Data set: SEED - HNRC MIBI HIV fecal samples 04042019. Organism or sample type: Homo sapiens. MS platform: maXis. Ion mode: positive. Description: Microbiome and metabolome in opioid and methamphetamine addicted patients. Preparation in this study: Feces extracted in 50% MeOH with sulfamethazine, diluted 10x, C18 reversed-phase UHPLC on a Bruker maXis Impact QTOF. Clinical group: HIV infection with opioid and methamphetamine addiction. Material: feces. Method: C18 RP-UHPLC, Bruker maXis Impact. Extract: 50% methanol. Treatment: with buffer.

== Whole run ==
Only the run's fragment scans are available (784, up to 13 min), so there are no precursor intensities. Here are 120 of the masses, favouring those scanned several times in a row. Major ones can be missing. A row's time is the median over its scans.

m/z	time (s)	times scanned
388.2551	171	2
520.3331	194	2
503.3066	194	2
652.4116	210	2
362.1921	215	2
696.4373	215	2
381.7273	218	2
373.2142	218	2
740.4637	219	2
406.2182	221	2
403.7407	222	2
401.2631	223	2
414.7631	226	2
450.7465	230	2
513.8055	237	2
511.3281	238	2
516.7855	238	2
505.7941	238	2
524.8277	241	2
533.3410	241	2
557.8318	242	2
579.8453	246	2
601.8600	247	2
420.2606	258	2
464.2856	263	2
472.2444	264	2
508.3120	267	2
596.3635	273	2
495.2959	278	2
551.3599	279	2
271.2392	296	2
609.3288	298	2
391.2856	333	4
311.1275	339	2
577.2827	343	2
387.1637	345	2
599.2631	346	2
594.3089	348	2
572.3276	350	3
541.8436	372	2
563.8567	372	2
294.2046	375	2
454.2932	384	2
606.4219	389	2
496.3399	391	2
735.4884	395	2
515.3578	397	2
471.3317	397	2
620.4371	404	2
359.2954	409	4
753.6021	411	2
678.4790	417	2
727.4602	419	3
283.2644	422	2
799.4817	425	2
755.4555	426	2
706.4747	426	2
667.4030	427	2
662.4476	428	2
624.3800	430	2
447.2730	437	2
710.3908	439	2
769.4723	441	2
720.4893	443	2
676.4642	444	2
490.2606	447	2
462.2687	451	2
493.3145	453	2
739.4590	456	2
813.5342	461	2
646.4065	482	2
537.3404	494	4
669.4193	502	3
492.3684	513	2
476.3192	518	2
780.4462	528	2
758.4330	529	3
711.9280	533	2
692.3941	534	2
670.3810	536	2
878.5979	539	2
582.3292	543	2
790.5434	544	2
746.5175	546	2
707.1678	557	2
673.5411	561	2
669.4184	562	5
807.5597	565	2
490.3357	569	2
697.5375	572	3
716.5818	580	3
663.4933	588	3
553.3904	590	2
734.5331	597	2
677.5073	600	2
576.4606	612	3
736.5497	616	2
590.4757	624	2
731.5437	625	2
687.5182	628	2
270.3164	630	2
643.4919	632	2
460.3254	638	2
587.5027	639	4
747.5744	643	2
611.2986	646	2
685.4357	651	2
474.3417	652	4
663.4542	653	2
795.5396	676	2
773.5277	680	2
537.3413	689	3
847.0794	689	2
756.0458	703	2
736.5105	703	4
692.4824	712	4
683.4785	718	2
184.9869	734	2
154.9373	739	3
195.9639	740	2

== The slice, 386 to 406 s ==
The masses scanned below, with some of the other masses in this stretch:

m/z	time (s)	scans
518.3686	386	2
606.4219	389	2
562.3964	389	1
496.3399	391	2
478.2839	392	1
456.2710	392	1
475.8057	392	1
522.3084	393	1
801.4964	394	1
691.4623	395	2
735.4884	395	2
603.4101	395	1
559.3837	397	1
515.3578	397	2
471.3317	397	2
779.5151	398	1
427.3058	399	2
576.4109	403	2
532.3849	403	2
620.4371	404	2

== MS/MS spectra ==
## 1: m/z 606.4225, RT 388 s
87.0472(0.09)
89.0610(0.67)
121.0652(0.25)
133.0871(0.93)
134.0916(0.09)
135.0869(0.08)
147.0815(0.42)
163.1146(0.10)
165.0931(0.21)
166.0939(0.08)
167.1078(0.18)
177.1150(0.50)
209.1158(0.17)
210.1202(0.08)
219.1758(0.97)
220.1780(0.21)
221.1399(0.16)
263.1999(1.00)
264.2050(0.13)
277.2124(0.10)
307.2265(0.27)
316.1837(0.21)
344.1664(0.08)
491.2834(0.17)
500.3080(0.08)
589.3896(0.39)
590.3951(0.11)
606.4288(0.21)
Ion formula C31H60NO10+; adduct and structure open. Estimated probability 0.97.
Assigned peaks:
- 606.4288: C31H60NO10+ precursor
- 316.1837: C23H24O+•
- 221.1399: C10H21O5+
- 219.1758: C15H23O+
- 177.1150: C11H15NO+•
- 167.1078: C10H15O2+
- 165.0931: C10H13O2+
- 147.0815: C10H11O+
- 121.0652: C8H9O+
- 89.0610: C4H9O2+

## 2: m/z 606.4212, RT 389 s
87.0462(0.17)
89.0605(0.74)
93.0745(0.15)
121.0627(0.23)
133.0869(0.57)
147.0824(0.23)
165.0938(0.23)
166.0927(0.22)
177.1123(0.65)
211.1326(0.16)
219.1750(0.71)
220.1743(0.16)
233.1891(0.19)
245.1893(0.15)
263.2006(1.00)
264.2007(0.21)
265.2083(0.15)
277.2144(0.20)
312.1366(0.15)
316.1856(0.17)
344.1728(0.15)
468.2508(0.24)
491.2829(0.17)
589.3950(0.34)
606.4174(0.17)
Ion formula C31H60NO10+; adduct and structure open. A better scan would help confirm this.

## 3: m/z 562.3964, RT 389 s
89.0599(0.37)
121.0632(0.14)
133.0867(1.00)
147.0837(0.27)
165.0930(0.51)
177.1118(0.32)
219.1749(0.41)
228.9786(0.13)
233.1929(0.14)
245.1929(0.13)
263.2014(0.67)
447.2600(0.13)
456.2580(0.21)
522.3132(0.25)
C29H56NO9+; most likely C29H52O9 as [M+NH4]+. No structure assigned. Estimated probability 0.91. Class: Benzene and substituted derivatives. A better scan would help confirm this.
Assigned peaks:
- 447.2600: C22H39O9+
- 263.2014: C17H27O2+
- 245.1929: C17H25O+
- 233.1929: C16H25O+
- 219.1749: C15H23O+
- 165.0930: C10H13O2+
- 89.0599: C4H9O2+

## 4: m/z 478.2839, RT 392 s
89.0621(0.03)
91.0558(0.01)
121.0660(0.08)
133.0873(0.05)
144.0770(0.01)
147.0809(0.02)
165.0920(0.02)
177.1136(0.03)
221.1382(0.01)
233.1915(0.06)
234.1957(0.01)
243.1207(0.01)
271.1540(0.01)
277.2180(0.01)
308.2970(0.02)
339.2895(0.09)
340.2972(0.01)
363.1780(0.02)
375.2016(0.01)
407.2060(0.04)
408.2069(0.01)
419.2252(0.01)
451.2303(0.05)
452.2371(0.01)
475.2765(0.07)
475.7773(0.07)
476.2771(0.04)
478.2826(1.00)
Small ions: 144.0770 C5H10N3O2+, 121.0660 C8H9O+, 91.0558 C7H7+.

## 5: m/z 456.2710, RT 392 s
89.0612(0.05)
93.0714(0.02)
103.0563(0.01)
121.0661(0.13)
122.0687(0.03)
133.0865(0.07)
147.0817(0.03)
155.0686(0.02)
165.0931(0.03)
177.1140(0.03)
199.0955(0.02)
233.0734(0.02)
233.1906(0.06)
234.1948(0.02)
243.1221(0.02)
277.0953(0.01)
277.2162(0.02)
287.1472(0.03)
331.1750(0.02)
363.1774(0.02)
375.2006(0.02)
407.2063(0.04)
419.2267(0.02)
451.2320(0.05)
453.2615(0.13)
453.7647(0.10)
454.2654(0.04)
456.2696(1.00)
Small ions: 165.0931 C10H13O2+, 121.0661 C8H9O+, 93.0714 C7H9+, 89.0612 C4H9O2+. Commonly read as 89.0612 (polyethylene glycol unit), though other structures fit.

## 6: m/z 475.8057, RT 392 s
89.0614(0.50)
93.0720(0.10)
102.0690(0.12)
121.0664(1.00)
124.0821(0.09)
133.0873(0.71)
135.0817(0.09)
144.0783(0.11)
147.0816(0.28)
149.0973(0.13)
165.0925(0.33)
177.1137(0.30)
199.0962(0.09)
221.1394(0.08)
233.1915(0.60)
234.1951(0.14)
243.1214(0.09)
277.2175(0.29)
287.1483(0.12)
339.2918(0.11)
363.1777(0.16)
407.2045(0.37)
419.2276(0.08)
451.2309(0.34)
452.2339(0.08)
Small ions: 135.0817 C9H11O+, 121.0664 C8H9O+, 89.0614 C4H9O2+. Commonly read as 89.0614 (polyethylene glycol unit), though other structures fit.

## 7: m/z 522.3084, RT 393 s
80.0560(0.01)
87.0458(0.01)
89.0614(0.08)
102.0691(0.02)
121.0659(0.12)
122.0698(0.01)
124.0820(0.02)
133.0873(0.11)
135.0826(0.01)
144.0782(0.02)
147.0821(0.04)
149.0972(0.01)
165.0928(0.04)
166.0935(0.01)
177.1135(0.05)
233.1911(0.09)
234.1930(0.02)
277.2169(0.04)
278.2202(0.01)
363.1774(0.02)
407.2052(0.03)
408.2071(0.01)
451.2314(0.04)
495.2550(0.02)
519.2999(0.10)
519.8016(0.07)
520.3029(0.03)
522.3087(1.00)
Small ions: 121.0659 C8H9O+, 89.0614 C4H9O2+. Commonly read as 89.0614 (polyethylene glycol unit), though other structures fit.

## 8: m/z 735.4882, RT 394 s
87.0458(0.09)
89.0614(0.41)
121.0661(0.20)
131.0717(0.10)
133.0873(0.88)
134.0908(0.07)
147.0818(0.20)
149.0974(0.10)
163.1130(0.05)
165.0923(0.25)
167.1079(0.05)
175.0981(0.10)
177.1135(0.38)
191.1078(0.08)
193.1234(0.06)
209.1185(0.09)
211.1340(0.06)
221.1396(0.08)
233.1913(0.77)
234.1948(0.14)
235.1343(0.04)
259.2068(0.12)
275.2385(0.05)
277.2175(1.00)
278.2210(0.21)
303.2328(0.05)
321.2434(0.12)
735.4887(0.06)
[M+H]+ of C38H70O13; a weak lead is CCCCCCCCc1ccc(OCCOCCOCCOCCOCCOCCOCCOCCOCCOCCOCCOCCO)cc1 or something close to it. Estimated probability 0.51.
Assigned peaks:
- 735.4887: C38H71O13+ precursor
- 321.2434: C20H33O3+
- 303.2328: C20H31O2+
- 277.2175: C18H29O2+
- 275.2385: C19H31O+
- 259.2068: C18H27O+
- 233.1913: C16H25O+
- 221.1396: C10H21O5+
- 211.1340: C12H19O3+
- 209.1185: C12H17O3+
- 193.1234: C12H17O2+
- 191.1078: C12H15O2+
- 177.1135: C8H17O4+
- 175.0981: C8H15O4+
- 167.1079: C10H15O2+
- 165.0923: C10H13O2+
- 163.1130: C11H15O+
- 149.0974: C10H13O+
- 147.0818: C10H11O+
- 131.0717: C6H11O3+
- 121.0661: C8H9O+
- 89.0614: C4H9O2+

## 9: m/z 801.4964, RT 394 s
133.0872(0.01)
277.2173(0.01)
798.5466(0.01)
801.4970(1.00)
[M+Na]+ of C40H74O14; best candidate, uncertain: Triton X-100.13, CC(C)(C)CC(C)(C)c1ccc(OCCOCCOCCOCCOCCOCCOCCOCCOCCOCCOCCOCCOCCO)cc1. This ion alone may not settle the call. Estimated probability 0.51.

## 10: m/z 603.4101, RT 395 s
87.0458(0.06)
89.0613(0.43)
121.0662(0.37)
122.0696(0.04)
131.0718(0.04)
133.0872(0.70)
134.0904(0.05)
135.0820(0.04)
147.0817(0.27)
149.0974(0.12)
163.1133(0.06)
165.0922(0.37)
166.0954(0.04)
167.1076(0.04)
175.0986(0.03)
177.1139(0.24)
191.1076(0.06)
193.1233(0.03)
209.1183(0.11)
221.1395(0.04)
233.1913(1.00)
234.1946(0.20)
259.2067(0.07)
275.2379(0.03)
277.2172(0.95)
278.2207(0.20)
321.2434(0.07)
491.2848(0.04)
[M+H]+ of C32H58O10; best candidate, uncertain: Igepal CA, CC(C)(C)CC(C)(C)c1ccc(OCCOCCOCCOCCOCCOCCOCCOCCOCCO)cc1. Estimated probability 0.55. Class: Benzene and substituted derivatives.
Assigned peaks:
- 321.2434: C20H33O3+
- 277.2172: C18H29O2+
- 259.2067: C18H27O+
- 233.1913: C16H25O+
- 209.1183: C12H17O3+
- 191.1076: C12H15O2+
- 177.1139: C8H17O4+
- 165.0922: C10H13O2+
- 163.1133: C11H15O+
- 149.0974: C10H13O+
- 147.0817: C10H11O+
- 135.0820: C9H11O+
- 121.0662: C8H9O+
- 89.0613: C4H9O2+
Structure candidates for C32H58O10 [M+H]+, most likely first:
- Igepal CA, CC(C)(C)CC(C)(C)c1ccc(OCCOCCOCCOCCOCCOCCOCCOCCOCCO)cc1: 55%
- other: 45%

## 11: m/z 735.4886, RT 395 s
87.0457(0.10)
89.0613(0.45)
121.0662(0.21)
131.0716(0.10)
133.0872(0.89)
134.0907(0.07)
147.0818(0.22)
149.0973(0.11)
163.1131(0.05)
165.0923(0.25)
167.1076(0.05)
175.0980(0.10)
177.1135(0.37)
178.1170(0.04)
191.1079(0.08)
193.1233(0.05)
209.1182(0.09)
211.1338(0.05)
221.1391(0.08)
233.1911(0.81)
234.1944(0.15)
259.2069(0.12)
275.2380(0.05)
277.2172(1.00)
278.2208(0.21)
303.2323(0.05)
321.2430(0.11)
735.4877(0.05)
[M+H]+ of C38H70O13; a weak lead is CCCCCCCCc1ccc(OCCOCCOCCOCCOCCOCCOCCOCCOCCOCCOCCOCCO)cc1 or something close to it. Estimated probability 0.51.
Assigned peaks:
- 735.4877: C38H71O13+ precursor
- 321.2430: C20H33O3+
- 303.2323: C20H31O2+
- 277.2172: C18H29O2+
- 275.2380: C19H31O+
- 259.2069: C18H27O+
- 233.1911: C16H25O+
- 221.1391: C10H21O5+
- 211.1338: C12H19O3+
- 209.1182: C12H17O3+
- 193.1233: C12H17O2+
- 191.1079: C12H15O2+
- 177.1135: C8H17O4+
- 175.0980: C8H15O4+
- 167.1076: C10H15O2+
- 165.0923: C10H13O2+
- 163.1131: C11H15O+
- 149.0973: C10H13O+
- 147.0818: C10H11O+
- 131.0716: C6H11O3+
- 121.0662: C8H9O+
- 89.0613: C4H9O2+
- 87.0457: C4H7O2+

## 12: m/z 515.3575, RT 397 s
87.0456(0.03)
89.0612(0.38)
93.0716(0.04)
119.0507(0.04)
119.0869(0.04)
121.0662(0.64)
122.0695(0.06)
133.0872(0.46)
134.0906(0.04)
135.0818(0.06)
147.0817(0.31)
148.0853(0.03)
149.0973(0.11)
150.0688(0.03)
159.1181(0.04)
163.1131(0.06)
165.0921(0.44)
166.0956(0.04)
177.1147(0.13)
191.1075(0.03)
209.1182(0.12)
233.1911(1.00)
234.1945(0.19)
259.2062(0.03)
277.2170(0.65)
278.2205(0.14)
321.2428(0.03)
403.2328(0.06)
[M+H]+ of C28H50O8; best candidate, uncertain: CC(C)(C)CC(C)(C)c1ccc(OCCOCCOCCOCCOCCOCCOCCO)cc1. Estimated probability 0.65. Class: Benzene and substituted derivatives.
Assigned peaks:
- 277.2170: C18H29O2+
- 233.1911: C16H25O+
- 209.1182: C12H17O3+
- 165.0921: C10H13O2+
- 163.1131: C11H15O+
- 149.0973: C10H13O+
- 147.0817: C10H11O+
- 135.0818: C9H11O+
- 121.0662: C8H9O+
- 119.0869: C9H11+
- 93.0716: C7H9+
Structure candidates for C28H50O8 [M+H]+, most likely first:
- CC(C)(C)CC(C)(C)c1ccc(OCCOCCOCCOCCOCCOCCOCCO)cc1: 65%
- CCCCCCCCc1ccc(OCCOCCOCCOCCOCCOCCOCCO)cc1: 3%
- other: 32%

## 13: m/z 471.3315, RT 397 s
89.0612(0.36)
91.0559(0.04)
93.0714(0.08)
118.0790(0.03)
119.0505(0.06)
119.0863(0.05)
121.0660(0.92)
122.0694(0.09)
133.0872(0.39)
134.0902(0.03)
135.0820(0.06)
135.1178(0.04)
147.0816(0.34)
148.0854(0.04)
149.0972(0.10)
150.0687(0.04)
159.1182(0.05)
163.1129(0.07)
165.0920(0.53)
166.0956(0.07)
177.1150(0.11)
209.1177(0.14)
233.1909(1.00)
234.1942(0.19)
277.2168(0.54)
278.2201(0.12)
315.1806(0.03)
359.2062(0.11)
[M+H]+ of C26H46O7; best candidate, uncertain: CC(C)(C)CC(C)(C)c1ccc(OCCOCCOCCOCCOCCOCCO)cc1. Estimated probability 0.64. Class: Benzene and substituted derivatives.
Assigned peaks:
- 277.2168: C18H29O2+
- 233.1909: C16H25O+
- 209.1177: C12H17O3+
- 165.0920: C10H13O2+
- 163.1129: C11H15O+
- 159.1182: C12H15+
- 149.0972: C10H13O+
- 147.0816: C10H11O+
- 135.0820: C9H11O+
- 121.0660: C8H9O+
- 119.0863: C9H11+
- 119.0505: C8H7O+
- 93.0714: C7H9+
Structure candidates for C26H46O7 [M+H]+, most likely first:
- CC(C)(C)CC(C)(C)c1ccc(OCCOCCOCCOCCOCCOCCO)cc1: 64%
- other: 36%

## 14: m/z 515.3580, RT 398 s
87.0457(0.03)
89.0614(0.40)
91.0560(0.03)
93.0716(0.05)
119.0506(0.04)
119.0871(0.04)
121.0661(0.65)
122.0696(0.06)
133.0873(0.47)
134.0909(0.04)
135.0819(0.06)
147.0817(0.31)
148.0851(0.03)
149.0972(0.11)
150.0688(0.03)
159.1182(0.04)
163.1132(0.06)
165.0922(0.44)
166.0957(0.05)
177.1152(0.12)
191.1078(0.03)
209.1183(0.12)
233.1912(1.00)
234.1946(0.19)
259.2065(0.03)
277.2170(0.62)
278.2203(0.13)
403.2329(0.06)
[M+H]+ of C28H50O8; best candidate, uncertain: CC(C)(C)CC(C)(C)c1ccc(OCCOCCOCCOCCOCCOCCOCCO)cc1. Estimated probability 0.68. Class: Benzene and substituted derivatives.
Assigned peaks:
- 277.2170: C18H29O2+
- 233.1912: C16H25O+
- 209.1183: C12H17O3+
- 165.0922: C10H13O2+
- 163.1132: C11H15O+
- 149.0972: C10H13O+
- 147.0817: C10H11O+
- 135.0819: C9H11O+
- 121.0661: C8H9O+
- 119.0871: C9H11+
- 119.0506: C8H7O+
- 93.0716: C7H9+
Structure candidates for C28H50O8 [M+H]+, most likely first:
- CC(C)(C)CC(C)(C)c1ccc(OCCOCCOCCOCCOCCOCCOCCO)cc1: 68%
- other: 32%

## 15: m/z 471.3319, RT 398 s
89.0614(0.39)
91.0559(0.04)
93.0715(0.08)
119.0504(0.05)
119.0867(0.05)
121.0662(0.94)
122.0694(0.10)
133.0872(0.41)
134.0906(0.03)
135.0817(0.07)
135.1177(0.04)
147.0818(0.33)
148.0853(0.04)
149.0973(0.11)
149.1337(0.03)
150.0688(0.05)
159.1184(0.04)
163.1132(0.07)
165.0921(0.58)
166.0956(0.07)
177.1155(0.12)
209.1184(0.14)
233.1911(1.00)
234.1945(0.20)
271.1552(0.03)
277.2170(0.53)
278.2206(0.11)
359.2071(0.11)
[M+H]+ of C26H46O7; best candidate, uncertain: CC(C)(C)CC(C)(C)c1ccc(OCCOCCOCCOCCOCCOCCO)cc1. Estimated probability 0.64. Class: Benzene and substituted derivatives.
Assigned peaks:
- 359.2071: C18H31O7+
- 277.2170: C18H29O2+
- 233.1911: C16H25O+
- 209.1184: C12H17O3+
- 165.0921: C10H13O2+
- 163.1132: C11H15O+
- 149.0973: C10H13O+
- 147.0818: C10H11O+
- 135.0817: C9H11O+
- 121.0662: C8H9O+
- 119.0867: C9H11+
- 119.0504: C8H7O+
- 93.0715: C7H9+
Structure candidates for C26H46O7 [M+H]+, most likely first:
- CC(C)(C)CC(C)(C)c1ccc(OCCOCCOCCOCCOCCOCCO)cc1: 64%
- other: 36%

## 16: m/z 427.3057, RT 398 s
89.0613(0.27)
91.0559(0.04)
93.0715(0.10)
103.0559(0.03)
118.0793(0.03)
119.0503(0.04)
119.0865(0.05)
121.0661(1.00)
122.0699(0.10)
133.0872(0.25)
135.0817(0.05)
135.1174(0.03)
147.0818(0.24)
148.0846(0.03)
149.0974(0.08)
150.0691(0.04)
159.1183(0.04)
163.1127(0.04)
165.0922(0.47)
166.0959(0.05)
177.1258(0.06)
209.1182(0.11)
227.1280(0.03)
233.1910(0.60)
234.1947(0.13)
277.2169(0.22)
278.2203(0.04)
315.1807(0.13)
[M+H]+ of C24H42O6, probably CC(C)(C)CC(C)(C)c1ccc(OCCOCCOCCOCCOCCO)cc1. Estimated probability 0.72. Class: Benzene and substituted derivatives.
Assigned peaks:
- 315.1807: C16H27O6+
- 277.2169: C18H29O2+
- 233.1910: C16H25O+
- 209.1182: C12H17O3+
- 165.0922: C10H13O2+
- 163.1127: C11H15O+
- 149.0974: C10H13O+
- 147.0818: C10H11O+
- 135.0817: C9H11O+
- 121.0661: C8H9O+
- 119.0865: C9H11+
- 119.0503: C8H7O+
- 93.0715: C7H9+
- 91.0559: C7H7+
Structure candidates for C24H42O6 [M+H]+, most likely first:
- CC(C)(C)CC(C)(C)c1ccc(OCCOCCOCCOCCOCCO)cc1: 72%
- CCCCCC(C)(C)c1ccc(OCCOCCOCCOCCOCCO)cc1: 3%
- other: 25%

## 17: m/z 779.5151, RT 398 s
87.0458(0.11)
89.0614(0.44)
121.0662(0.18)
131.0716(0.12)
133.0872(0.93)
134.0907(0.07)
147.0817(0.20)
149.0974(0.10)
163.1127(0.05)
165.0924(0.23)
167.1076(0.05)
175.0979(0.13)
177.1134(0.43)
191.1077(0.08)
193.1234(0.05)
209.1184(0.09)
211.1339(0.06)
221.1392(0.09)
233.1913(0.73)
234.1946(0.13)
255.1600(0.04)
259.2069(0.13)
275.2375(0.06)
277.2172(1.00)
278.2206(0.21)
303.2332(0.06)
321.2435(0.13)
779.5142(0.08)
Comes out with scan 9, and together they fit one molecule, C40H74O14, as [M+Na]+ there and [M+H]+ here. So this ion is probably C40H75O14+.
Assigned peaks:
- 779.5142: C40H75O14+ precursor
- 321.2435: C20H33O3+
- 303.2332: C20H31O2+
- 277.2172: C18H29O2+
- 275.2375: C19H31O+
- 259.2069: C18H27O+
- 255.1600: C14H23O4+
- 233.1913: C16H25O+
- 221.1392: C10H21O5+
- 211.1339: C12H19O3+
- 209.1184: C12H17O3+
- 193.1234: C12H17O2+
- 191.1077: C12H15O2+
- 177.1134: C8H17O4+
- 175.0979: C8H15O4+
- 167.1076: C10H15O2+
- 165.0924: C10H13O2+
- 163.1127: C11H15O+
- 149.0974: C10H13O+
- 147.0817: C10H11O+
- 131.0716: C6H11O3+
- 121.0662: C8H9O+

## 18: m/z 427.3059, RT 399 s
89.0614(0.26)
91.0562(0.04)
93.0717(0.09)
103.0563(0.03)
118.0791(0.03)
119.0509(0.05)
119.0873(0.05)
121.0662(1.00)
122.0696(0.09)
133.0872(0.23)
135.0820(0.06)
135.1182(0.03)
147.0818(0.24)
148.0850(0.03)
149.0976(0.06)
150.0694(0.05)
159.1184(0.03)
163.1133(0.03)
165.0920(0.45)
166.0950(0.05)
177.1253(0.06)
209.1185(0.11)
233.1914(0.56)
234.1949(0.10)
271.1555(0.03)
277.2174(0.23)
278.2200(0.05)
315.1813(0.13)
[M+H]+ of C24H42O6, probably CC(C)(C)CC(C)(C)c1ccc(OCCOCCOCCOCCOCCO)cc1. Estimated probability 0.72. Class: Benzene and substituted derivatives.
Assigned peaks:
- 315.1813: C16H27O6+
- 277.2174: C18H29O2+
- 233.1914: C16H25O+
- 209.1185: C12H17O3+
- 165.0920: C10H13O2+
- 149.0976: C10H13O+
- 147.0818: C10H11O+
- 135.0820: C9H11O+
- 121.0662: C8H9O+
- 119.0873: C9H11+
- 119.0509: C8H7O+
Structure candidates for C24H42O6 [M+H]+, most likely first:
- CC(C)(C)CC(C)(C)c1ccc(OCCOCCOCCOCCOCCO)cc1: 72%
- CCCCCC(C)(C)c1ccc(OCCOCCOCCOCCOCCO)cc1: 3%
- other: 25%

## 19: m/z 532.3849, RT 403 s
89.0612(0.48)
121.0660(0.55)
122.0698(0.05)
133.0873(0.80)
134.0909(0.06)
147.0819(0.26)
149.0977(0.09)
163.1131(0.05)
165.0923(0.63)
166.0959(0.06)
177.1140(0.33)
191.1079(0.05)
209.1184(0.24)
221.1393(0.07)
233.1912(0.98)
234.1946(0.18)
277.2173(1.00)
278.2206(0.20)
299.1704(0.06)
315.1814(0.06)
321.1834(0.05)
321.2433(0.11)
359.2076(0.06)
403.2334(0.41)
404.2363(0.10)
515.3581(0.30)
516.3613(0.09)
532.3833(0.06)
[M+NH4]+ of C28H50O8, probably CC(C)(C)CC(C)(C)c1ccc(OCCOCCOCCOCCOCCOCCOCCO)cc1. Estimated probability 0.76. Class: Benzene and substituted derivatives.
Assigned peaks:
- 532.3833: C28H54NO8+ precursor
- 403.2334: C20H35O8+
- 359.2076: C18H31O7+
- 315.1814: C16H27O6+
- 299.1704: C12H27O8+
- 277.2173: C18H29O2+
- 233.1912: C16H25O+
- 209.1184: C12H17O3+
- 191.1079: C12H15O2+
- 165.0923: C10H13O2+
- 163.1131: C11H15O+
- 149.0977: C10H13O+
- 147.0819: C10H11O+
- 121.0660: C8H9O+
Structure candidates for C28H50O8 [M+NH4]+, most likely first:
- CC(C)(C)CC(C)(C)c1ccc(OCCOCCOCCOCCOCCOCCOCCO)cc1: 76%
- other: 24%

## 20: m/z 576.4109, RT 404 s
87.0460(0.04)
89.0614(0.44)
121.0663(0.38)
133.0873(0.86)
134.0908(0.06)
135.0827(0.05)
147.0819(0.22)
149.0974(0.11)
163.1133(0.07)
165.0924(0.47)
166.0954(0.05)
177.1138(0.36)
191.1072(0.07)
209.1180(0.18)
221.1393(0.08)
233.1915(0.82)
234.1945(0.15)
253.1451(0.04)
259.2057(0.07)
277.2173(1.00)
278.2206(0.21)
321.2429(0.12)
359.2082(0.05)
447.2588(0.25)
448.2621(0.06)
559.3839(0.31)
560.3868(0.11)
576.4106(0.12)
[M+NH4]+ of C30H54O9; best candidate, uncertain: Anapoe-X-114, CC(C)(C)CC(C)(C)c1ccc(OCCOCCOCCOCCOCCOCCOCCOCCO)cc1. Estimated probability 0.59. Class: Benzene and substituted derivatives.
Assigned peaks:
- 576.4106: C30H58NO9+ precursor
- 359.2082: C18H31O7+
- 277.2173: C18H29O2+
- 253.1451: C14H21O4+
- 233.1915: C16H25O+
- 221.1393: C10H21O5+
- 209.1180: C12H17O3+
- 191.1072: C12H15O2+
- 177.1138: C8H17O4+
- 165.0924: C10H13O2+
- 163.1133: C11H15O+
- 149.0974: C10H13O+
- 147.0819: C10H11O+
- 121.0663: C8H9O+
- 89.0614: C4H9O2+
Structure candidates for C30H54O9 [M+NH4]+, most likely first:
- Anapoe-X-114, CC(C)(C)CC(C)(C)c1ccc(OCCOCCOCCOCCOCCOCCOCCOCCO)cc1: 59%
- other: 41%

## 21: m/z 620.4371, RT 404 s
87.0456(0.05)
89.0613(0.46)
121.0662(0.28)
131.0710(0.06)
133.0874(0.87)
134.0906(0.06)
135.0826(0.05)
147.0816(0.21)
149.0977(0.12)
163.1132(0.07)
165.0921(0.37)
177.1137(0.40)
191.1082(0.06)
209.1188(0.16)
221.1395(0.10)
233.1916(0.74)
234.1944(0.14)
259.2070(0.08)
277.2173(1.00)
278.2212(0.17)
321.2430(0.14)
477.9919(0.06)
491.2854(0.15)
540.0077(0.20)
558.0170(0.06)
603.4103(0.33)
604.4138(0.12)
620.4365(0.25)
[M+NH4]+ of C32H58O10; best candidate, uncertain: Igepal CA, CC(C)(C)CC(C)(C)c1ccc(OCCOCCOCCOCCOCCOCCOCCOCCOCCO)cc1. Estimated probability 0.57. Class: Benzene and substituted derivatives.
Assigned peaks:
- 620.4365: C32H62NO10+ precursor
- 321.2430: C20H33O3+
- 277.2173: C18H29O2+
- 259.2070: C18H27O+
- 233.1916: C16H25O+
- 221.1395: C10H21O5+
- 209.1188: C12H17O3+
- 191.1082: C12H15O2+
- 177.1137: C8H17O4+
- 165.0921: C10H13O2+
- 163.1132: C11H15O+
- 149.0977: C10H13O+
- 147.0816: C10H11O+
- 131.0710: C6H11O3+
- 121.0662: C8H9O+
- 89.0613: C4H9O2+
- 87.0456: C4H7O2+
Structure candidates for C32H58O10 [M+NH4]+, most likely first:
- Igepal CA, CC(C)(C)CC(C)(C)c1ccc(OCCOCCOCCOCCOCCOCCOCCOCCOCCO)cc1: 57%
- CCCCCCCCc1ccc(OCCOCCOCCOCCOCCOCCOCCOCCOCCO)cc1: 13%
- other: 30%

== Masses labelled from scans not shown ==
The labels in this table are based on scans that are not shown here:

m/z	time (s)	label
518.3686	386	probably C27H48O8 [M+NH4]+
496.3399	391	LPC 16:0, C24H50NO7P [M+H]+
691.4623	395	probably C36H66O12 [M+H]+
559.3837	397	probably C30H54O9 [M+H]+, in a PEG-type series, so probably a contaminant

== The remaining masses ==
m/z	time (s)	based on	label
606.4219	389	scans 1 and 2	C31H60NO10+
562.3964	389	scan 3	probably C29H52O9 [M+NH4]+
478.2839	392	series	probably an ethoxylated polymer, one of a series with steps of C2H4O
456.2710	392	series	probably an ethoxylated polymer, one of a series with steps of C2H4O
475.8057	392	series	probably an ethoxylated polymer, one of a series with steps of C2H4O
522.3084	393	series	probably an ethoxylated polymer, one of a series with steps of C2H4O
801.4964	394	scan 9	tentatively Triton X-100.13, C40H74O14 [M+Na]+, usually a lab contaminant
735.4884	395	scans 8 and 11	tentatively CCCCCCCCc1ccc(OCCOCCOCCOCCOCCOCCOCCOCCOCCOCCOCCOCCO)cc1 or an isomer, C38H70O13 [M+H]+, usually a lab contaminant
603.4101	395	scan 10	tentatively Igepal CA, C32H58O10 [M+H]+, usually a lab contaminant
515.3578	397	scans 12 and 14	tentatively CC(C)(C)CC(C)(C)c1ccc(OCCOCCOCCOCCOCCOCCOCCO)cc1, C28H50O8 [M+H]+, usually a lab contaminant
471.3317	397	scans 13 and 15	tentatively CC(C)(C)CC(C)(C)c1ccc(OCCOCCOCCOCCOCCOCCO)cc1, C26H46O7 [M+H]+, usually a lab contaminant
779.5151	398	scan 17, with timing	probably [M+H]+ of the molecule that gives 801.4964 (tentatively Triton X-100.13), usually a lab contaminant
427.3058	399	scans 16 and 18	likely CC(C)(C)CC(C)(C)c1ccc(OCCOCCOCCOCCOCCO)cc1, C24H42O6 [M+H]+, usually a lab contaminant
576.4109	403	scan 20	tentatively Anapoe-X-114, C30H54O9 [M+NH4]+, usually a lab contaminant
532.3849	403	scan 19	likely CC(C)(C)CC(C)(C)c1ccc(OCCOCCOCCOCCOCCOCCOCCO)cc1, C28H50O8 [M+NH4]+, usually a lab contaminant
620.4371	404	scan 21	tentatively Igepal CA, C32H58O10 [M+NH4]+, usually a lab contaminant

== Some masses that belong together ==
- At 394 s, 2 masses probably come from one molecule, tentatively Triton X-100.13 (C40H74O14), usually a lab contaminant: 801.4964 [M+Na]+ and 779.5151 [M+H]+.